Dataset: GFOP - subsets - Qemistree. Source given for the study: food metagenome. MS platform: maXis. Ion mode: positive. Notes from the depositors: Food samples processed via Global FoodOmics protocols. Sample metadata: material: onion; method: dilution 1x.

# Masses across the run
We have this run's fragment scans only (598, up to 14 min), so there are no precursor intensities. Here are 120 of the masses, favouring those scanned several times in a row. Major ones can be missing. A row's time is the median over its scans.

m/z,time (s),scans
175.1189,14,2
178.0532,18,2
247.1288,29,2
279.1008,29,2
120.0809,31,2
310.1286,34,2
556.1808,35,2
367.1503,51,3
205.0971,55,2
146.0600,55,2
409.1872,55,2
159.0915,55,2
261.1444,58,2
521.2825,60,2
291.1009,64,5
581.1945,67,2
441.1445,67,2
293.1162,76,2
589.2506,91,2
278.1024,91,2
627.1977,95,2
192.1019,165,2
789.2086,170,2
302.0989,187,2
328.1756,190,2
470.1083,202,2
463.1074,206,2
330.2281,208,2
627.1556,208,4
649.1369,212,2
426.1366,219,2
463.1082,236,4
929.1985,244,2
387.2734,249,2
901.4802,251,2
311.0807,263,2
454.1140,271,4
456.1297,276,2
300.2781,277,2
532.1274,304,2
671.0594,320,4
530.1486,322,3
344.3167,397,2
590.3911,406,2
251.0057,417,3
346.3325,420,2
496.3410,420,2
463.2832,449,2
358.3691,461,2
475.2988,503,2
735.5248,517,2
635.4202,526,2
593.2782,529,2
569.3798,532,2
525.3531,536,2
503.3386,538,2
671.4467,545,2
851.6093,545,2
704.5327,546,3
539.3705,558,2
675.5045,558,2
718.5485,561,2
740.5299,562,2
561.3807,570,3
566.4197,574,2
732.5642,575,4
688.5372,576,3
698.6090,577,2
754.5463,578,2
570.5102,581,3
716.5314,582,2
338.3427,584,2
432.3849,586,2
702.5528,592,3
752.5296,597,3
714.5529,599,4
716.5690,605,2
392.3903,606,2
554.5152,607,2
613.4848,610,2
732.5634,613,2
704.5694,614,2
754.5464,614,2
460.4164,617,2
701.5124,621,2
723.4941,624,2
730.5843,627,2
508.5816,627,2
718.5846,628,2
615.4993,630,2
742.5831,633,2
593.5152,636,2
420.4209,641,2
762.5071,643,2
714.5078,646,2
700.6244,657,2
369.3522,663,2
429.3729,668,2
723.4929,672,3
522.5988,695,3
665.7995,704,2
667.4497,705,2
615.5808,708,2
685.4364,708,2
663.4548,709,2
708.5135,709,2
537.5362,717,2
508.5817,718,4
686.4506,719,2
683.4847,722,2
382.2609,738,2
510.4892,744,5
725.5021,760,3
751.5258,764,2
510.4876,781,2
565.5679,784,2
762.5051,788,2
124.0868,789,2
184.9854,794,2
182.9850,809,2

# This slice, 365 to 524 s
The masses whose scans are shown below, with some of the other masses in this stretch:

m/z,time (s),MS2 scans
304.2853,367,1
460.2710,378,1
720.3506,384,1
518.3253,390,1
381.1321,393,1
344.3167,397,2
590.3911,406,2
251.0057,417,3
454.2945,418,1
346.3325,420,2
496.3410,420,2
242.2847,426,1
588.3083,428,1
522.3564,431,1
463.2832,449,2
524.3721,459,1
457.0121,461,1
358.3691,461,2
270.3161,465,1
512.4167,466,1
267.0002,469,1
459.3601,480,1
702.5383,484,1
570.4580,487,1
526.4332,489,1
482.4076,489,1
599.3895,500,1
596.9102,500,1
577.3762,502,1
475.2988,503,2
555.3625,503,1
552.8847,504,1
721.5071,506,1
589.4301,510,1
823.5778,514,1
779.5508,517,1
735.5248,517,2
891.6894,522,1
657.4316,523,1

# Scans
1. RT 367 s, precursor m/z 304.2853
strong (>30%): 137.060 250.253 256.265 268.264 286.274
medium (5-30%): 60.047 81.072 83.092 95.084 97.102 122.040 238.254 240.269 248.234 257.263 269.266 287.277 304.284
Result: Tentative composition C17H38NO3+. (p = 0.86).
Peak assignments: 97.102 = C7H13+; 238.254 = C16H32N+; 240.269 = C16H34N+ loss of CH2O2 + H2O; 250.253 = C17H32N+ loss of 3 H2O; 256.265 = C16H34NO+ loss of CH4O2; 268.264 = C17H34NO+ loss of 2 H2O; 286.274 = C17H36NO2+ loss of H2O; 304.284 = C17H38NO3+ precursor

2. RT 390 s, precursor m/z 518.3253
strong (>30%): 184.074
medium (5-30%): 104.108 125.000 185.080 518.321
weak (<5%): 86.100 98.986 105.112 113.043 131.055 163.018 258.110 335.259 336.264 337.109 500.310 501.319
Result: Level 3: LPC 18:3 | C26H48NO7P | [M+H]+.
Peak assignments: 104.108 = C5H14NO+; 125.000 = C2H6O4P+; 184.074 = C5H15NO4P+; 518.321 = C26H49NO7P+ precursor

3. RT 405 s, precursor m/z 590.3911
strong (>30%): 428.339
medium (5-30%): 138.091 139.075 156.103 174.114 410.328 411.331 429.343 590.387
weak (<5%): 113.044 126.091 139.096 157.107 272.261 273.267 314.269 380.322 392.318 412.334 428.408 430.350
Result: Tentative composition C30H56NO10+. (p = 0.65).
Peak assignments: 138.091 = C8H12NO+; 139.075 = C8H11O2+; 156.103 = C8H14NO2+; 410.328 = C24H44NO4+; 428.339 = C24H46NO5+; 590.387 = C30H56NO10+ precursor

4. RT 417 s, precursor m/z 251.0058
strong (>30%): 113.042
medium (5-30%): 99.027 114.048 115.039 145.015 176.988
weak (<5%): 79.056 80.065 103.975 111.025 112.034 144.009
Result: Small ions: 115.039 C5H7O3+. Formula candidates: C10H13Cl2OS+ 0.14. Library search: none.

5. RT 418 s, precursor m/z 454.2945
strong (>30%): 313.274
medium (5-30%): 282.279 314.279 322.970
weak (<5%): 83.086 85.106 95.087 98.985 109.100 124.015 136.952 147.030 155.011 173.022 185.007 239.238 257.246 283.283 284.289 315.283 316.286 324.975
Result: lysophosphatidylethanolamine; LPE 16:0; C21H44NO7P; [M+H]+.
Peak assignments: 155.011 = C3H8O5P+; 282.279 = C18H36NO+; 313.274 = C19H37O3+

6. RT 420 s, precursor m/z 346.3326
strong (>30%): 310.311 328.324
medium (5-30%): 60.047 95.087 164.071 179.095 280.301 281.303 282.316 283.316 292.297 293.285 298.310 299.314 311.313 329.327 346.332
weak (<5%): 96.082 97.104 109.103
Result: Ion C20H44NO3+, likely [M+H]+ of C20H43NO3; structure open. (p = 0.98).
Peak assignments: 280.301 = C19H38N+; 282.316 = C19H40N+ loss of CH2O2 + H2O; 293.285 = C20H37O+ loss of 2 H2O + NH3; 298.310 = C19H40NO+ loss of CH4O2; 310.311 = C20H40NO+ loss of 2 H2O; 346.332 = C20H44NO3+ precursor

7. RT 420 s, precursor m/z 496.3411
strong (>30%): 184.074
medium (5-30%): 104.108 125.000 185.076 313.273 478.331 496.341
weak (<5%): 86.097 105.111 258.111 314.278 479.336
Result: [M+H]+ of LPC 16:0, C24H50NO7P (rule-based lipid annotation).
Peak assignments: 104.108 = C5H14NO+; 125.000 = C2H6O4P+; 184.074 = C5H15NO4P+; 313.273 = C19H37O3+; 478.331 = C24H49NO6P+ loss of H2O; 496.341 = C24H51NO7P+ precursor

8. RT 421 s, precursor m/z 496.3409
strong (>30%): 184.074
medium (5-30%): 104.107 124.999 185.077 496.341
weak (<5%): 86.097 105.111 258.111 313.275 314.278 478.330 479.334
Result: LPC 16:0, C24H50NO7P, [M+H]+; lysophosphatidylcholine by its class-specific fragments.
Peak assignments: 86.097 = C5H12N+; 104.107 = C5H14NO+; 124.999 = C2H6O4P+; 184.074 = C5H15NO4P+; 313.275 = C19H37O3+; 478.330 = C24H49NO6P+ loss of H2O; 496.341 = C24H51NO7P+ precursor

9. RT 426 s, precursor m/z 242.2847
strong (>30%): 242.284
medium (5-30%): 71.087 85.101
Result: Ion formula C16H36N+; adduct and structure open. (p = 0.96). Likely class: Organonitrogen compounds. A better scan would help confirm this.
Peak assignments: 85.101 = C6H13+; 242.284 = C16H36N+ precursor

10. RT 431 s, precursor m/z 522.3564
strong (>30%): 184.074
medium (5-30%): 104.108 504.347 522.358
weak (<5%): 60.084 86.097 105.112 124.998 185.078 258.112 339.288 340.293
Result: [M+H]+ of LPC 18:1, C26H52NO7P (rule-based lipid annotation).
Peak assignments: 184.074 = C5H15NO4P+; 504.347 = C26H51NO6P+ loss of H2O; 522.358 = C26H53NO7P+ precursor

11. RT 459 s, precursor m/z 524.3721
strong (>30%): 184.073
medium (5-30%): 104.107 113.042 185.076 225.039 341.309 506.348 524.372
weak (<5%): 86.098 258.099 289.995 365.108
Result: lysophosphatidylcholine; LPC 18:0; C26H54NO7P; [M+H]+.
Peak assignments: 104.107 = C5H14NO+; 184.073 = C5H15NO4P+; 524.372 = C26H55NO7P+ precursor

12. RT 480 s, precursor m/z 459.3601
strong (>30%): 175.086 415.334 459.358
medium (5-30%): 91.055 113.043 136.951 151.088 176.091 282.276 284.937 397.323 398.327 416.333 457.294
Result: Small ions: 91.055 C7H7+. Commonly read as 91.055 (benzyl or tropylium), though other structures fit. Formula candidates: C28H47N2O3+ 0.10. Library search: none.

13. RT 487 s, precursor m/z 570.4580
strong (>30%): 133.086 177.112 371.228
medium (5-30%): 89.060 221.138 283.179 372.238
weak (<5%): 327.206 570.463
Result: Ion C29H64NO9+, likely [M+NH4]+ of C29H60O9; structure open. (p = 0.93).
Peak assignments: 89.060 = C4H9O2+; 133.086 = C6H13O3+; 177.112 = C8H17O4+; 221.138 = C10H21O5+; 371.228 = C16H35O9+; 570.463 = C29H64NO9+ precursor
Ranked candidates for C29H60O9 [M+NH4]+: CCCCCCCCCCCC(C)OCCOCCOCCOCCOCCOCCOCCOCCO: 0.23; CCCCCCCCCCCCCOCCOCCOCCOCCOCCOCCOCCOCCO: 0.06; CCCCCCC(CCCCCC)OCCOCCOCCOCCOCCOCCOCCOCCO (in silico): 0.03; something else: 0.68

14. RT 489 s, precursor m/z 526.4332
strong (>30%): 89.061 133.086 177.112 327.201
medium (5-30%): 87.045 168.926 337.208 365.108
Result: Ion C27H60NO8+, likely [M+NH4]+ of C27H56O8; structure open. (p = 0.96). Likely class: Organooxygen compounds.
Peak assignments: 87.045 = C4H7O2+; 327.201 = C14H31O8+
Ranked candidates for C27H56O8 [M+NH4]+: CCCCCCCCCCCCCOCCOCCOCCOCCOCCOCCOCCO: 0.19; CCCCCCCCCCCC(C)OCCOCCOCCOCCOCCOCCOCCO (in silico): 0.10; something else: 0.71

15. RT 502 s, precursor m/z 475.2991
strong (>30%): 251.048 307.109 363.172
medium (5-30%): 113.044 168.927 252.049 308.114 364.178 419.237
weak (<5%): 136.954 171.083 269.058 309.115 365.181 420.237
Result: Ion C28H44O4P+, likely [M+H]+ of C28H43O4P; structure open. (p = 0.90). Likely class: Organic phosphoric acids and derivatives.
Peak assignments: 251.048 = C12H12O4P+; 307.109 = C16H20O4P+; 363.172 = C20H28O4P+

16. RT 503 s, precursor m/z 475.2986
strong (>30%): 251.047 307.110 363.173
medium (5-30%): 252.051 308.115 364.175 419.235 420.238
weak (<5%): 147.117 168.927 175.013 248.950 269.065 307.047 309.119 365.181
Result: Ion C28H44O4P+, likely [M+H]+ of C28H43O4P; structure open. (p = 0.90). Likely class: Organic phosphoric acids and derivatives.
Peak assignments: 147.117 = C11H15+; 251.047 = C12H12O4P+; 307.110 = C16H20O4P+; 363.173 = C20H28O4P+; 419.235 = C24H36O4P+ loss of C4H8

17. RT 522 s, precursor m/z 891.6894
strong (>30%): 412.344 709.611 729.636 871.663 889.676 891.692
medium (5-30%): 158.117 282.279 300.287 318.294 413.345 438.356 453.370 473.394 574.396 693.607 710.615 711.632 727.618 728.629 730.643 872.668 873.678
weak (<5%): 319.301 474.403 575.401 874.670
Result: Precursor loses H2O to 873.678, C6H10O5 to 729.636. No confident formula. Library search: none.

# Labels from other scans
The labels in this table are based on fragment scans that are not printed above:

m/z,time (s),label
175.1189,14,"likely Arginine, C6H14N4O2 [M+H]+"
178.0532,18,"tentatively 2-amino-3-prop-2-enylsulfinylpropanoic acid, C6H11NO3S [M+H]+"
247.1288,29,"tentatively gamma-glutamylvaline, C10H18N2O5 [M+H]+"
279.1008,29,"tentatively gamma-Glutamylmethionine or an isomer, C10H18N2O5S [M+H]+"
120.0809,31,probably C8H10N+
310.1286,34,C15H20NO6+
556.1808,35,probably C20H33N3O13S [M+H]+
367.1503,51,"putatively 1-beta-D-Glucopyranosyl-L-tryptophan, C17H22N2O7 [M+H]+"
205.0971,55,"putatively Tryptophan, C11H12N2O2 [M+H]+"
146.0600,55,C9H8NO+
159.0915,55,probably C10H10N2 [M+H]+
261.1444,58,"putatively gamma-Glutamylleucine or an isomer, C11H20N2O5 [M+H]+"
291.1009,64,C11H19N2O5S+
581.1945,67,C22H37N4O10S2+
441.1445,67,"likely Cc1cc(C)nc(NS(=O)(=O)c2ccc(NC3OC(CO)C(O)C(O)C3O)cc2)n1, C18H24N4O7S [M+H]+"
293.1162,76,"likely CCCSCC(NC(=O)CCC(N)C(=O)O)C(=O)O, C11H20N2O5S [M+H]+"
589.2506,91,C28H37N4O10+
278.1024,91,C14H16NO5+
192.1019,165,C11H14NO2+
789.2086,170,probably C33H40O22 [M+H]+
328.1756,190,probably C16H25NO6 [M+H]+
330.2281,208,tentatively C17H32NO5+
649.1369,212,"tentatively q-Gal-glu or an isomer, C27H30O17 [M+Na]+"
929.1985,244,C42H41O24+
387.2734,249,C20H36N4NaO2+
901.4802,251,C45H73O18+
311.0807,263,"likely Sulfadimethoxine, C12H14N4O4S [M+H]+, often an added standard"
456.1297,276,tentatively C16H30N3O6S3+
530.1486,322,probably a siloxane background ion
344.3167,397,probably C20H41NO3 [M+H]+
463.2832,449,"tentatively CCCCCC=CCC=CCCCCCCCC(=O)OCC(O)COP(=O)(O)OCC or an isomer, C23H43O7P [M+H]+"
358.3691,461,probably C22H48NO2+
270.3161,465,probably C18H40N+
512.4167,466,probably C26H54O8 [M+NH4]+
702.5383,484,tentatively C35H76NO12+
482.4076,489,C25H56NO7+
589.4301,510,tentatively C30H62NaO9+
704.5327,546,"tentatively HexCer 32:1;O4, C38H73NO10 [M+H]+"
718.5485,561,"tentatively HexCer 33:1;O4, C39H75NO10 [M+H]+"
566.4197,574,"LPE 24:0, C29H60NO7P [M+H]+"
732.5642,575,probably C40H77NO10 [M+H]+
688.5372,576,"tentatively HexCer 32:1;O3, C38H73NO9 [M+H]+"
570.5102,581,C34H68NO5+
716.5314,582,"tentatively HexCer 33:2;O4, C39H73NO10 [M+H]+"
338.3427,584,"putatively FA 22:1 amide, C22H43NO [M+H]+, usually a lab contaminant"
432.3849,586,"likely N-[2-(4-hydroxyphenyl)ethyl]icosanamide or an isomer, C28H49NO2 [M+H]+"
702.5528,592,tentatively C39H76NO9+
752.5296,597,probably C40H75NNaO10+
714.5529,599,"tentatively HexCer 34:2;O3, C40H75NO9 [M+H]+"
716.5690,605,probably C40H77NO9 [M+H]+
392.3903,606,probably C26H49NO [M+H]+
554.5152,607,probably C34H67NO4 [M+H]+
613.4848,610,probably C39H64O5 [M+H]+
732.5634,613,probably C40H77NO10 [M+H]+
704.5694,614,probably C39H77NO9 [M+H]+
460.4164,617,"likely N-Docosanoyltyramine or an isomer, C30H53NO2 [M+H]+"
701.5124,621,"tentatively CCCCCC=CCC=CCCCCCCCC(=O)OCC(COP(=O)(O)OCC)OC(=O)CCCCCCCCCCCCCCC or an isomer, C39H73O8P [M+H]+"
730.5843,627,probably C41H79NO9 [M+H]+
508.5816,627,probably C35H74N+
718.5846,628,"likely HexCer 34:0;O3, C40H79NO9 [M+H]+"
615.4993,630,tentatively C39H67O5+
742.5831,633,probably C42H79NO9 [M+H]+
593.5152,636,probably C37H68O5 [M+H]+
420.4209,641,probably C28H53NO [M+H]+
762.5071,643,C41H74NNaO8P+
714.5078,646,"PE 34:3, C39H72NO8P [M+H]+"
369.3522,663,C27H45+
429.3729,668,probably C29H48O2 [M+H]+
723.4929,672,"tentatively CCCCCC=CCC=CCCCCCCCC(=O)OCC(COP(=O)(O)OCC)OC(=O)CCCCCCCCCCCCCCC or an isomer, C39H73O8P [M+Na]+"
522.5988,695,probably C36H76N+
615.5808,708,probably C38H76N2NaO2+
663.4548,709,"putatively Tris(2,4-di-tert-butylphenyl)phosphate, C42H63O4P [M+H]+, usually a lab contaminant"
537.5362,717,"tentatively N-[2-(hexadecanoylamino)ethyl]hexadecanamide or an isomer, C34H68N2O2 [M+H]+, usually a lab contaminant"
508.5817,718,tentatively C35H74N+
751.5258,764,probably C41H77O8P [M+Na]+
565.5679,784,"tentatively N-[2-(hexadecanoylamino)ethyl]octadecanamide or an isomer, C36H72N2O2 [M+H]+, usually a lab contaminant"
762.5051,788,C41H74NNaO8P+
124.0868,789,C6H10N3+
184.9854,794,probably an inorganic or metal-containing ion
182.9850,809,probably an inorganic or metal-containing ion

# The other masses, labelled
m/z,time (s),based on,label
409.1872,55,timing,probably [2M+H]+ of the molecule that gives 205.0971 (putatively Tryptophan)
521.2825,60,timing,probably [2M+H]+ of the molecule that gives 261.1444 (putatively gamma-Glutamylleucine or an isomer)
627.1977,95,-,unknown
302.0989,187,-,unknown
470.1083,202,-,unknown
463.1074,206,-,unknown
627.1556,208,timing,probably [M+H]+ of the molecule that gives 649.1369 (tentatively q-Gal-glu or an isomer)
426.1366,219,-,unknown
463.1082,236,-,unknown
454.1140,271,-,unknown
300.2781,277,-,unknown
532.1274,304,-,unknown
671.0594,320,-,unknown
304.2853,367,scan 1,tentatively C17H38NO3+
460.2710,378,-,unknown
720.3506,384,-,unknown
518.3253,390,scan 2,"LPC 18:3, C26H48NO7P [M+H]+"
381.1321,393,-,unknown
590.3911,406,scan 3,tentatively C30H56NO10+
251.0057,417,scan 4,unknown
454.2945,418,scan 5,"LPE 16:0, C21H44NO7P [M+H]+"
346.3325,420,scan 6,probably C20H43NO3 [M+H]+
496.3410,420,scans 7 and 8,"LPC 16:0, C24H50NO7P [M+H]+"
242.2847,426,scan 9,probably C16H36N+
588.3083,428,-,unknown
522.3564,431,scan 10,"LPC 18:1, C26H52NO7P [M+H]+"
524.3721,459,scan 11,"LPC 18:0, C26H54NO7P [M+H]+"
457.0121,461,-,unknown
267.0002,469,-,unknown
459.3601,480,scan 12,unknown
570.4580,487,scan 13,probably C29H60O9 [M+NH4]+
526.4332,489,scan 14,probably C27H56O8 [M+NH4]+
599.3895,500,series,"likely an ethoxylated polymer, in a series 44.026 Da apart in neutral mass"
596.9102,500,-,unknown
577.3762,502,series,"likely an ethoxylated polymer, in a series 44.026 Da apart in neutral mass"
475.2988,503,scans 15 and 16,probably C28H43O4P [M+H]+
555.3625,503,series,"likely an ethoxylated polymer, in a series 44.026 Da apart in neutral mass"
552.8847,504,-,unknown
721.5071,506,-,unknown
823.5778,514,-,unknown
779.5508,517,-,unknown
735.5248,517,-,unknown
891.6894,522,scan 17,unknown
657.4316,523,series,"likely an ethoxylated polymer, in a series 44.026 Da apart in neutral mass"
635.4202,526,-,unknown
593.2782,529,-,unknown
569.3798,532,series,"likely an ethoxylated polymer, in a series 44.026 Da apart in neutral mass"
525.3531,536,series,"likely an ethoxylated polymer, in a series 44.026 Da apart in neutral mass"
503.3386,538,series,"likely an ethoxylated polymer, in a series 44.026 Da apart in neutral mass"
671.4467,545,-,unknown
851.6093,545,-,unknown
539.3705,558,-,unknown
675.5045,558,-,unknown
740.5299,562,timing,probably [M+Na]+ of the molecule that gives 718.5485 (tentatively HexCer 33:1;O4)
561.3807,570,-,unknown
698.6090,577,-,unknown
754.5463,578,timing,probably [M+Na]+ of the molecule that gives 732.5642 (C40H77NO10)
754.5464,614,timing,probably [M+Na]+ of the molecule that gives 732.5634 (C40H77NO10)
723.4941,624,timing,probably [M+Na]+ of the molecule that gives 701.5124 (C39H73O8P)
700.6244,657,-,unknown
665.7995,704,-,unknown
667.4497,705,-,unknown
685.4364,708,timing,"probably [M+Na]+ of the molecule that gives 663.4548 (putatively Tris(2,4-di-tert-butylphenyl)phosphate), usually a lab contaminant"
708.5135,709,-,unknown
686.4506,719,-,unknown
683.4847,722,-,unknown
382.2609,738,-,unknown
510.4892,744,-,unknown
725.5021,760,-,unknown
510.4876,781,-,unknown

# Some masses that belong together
- At 55 s, 2 masses probably come from one molecule, putatively Tryptophan (C11H12N2O2): 205.0971 [M+H]+ and 409.1872 [2M+H]+.
- At 58 s, 2 masses probably come from one molecule, putatively gamma-Glutamylleucine or an isomer (C11H20N2O5): 261.1444 [M+H]+ and 521.2825 [2M+H]+.
- At 212 s, 2 masses probably come from one molecule, tentatively q-Gal-glu or an isomer (C27H30O17): 649.1369 [M+Na]+ and 627.1556 [M+H]+.
- At 561 s, 2 masses probably come from one molecule, tentatively HexCer 33:1;O4 (C39H75NO10): 718.5485 [M+H]+ and 740.5299 [M+Na]+.
- At 575 s, 2 masses probably come from one molecule, C40H77NO10: 732.5642 [M+H]+ and 754.5463 [M+Na]+.
- At 613 s, 2 masses probably come from one molecule, C40H77NO10: 732.5634 [M+H]+ and 754.5464 [M+Na]+.
- At 621 s, 2 masses probably come from one molecule, tentatively CCCCCC=CCC=CCCCCCCCC(=O)OCC(COP(=O)(O)OCC)OC(=O)CCCCCCCCCCCCCCC or an isomer (C39H73O8P): 701.5124 [M+H]+ and 723.4941 [M+Na]+.
- At 709 s, 2 masses probably come from one molecule, putatively Tris(2,4-di-tert-butylphenyl)phosphate (C42H63O4P), usually a lab contaminant: 663.4548 [M+H]+ and 685.4364 [M+Na]+.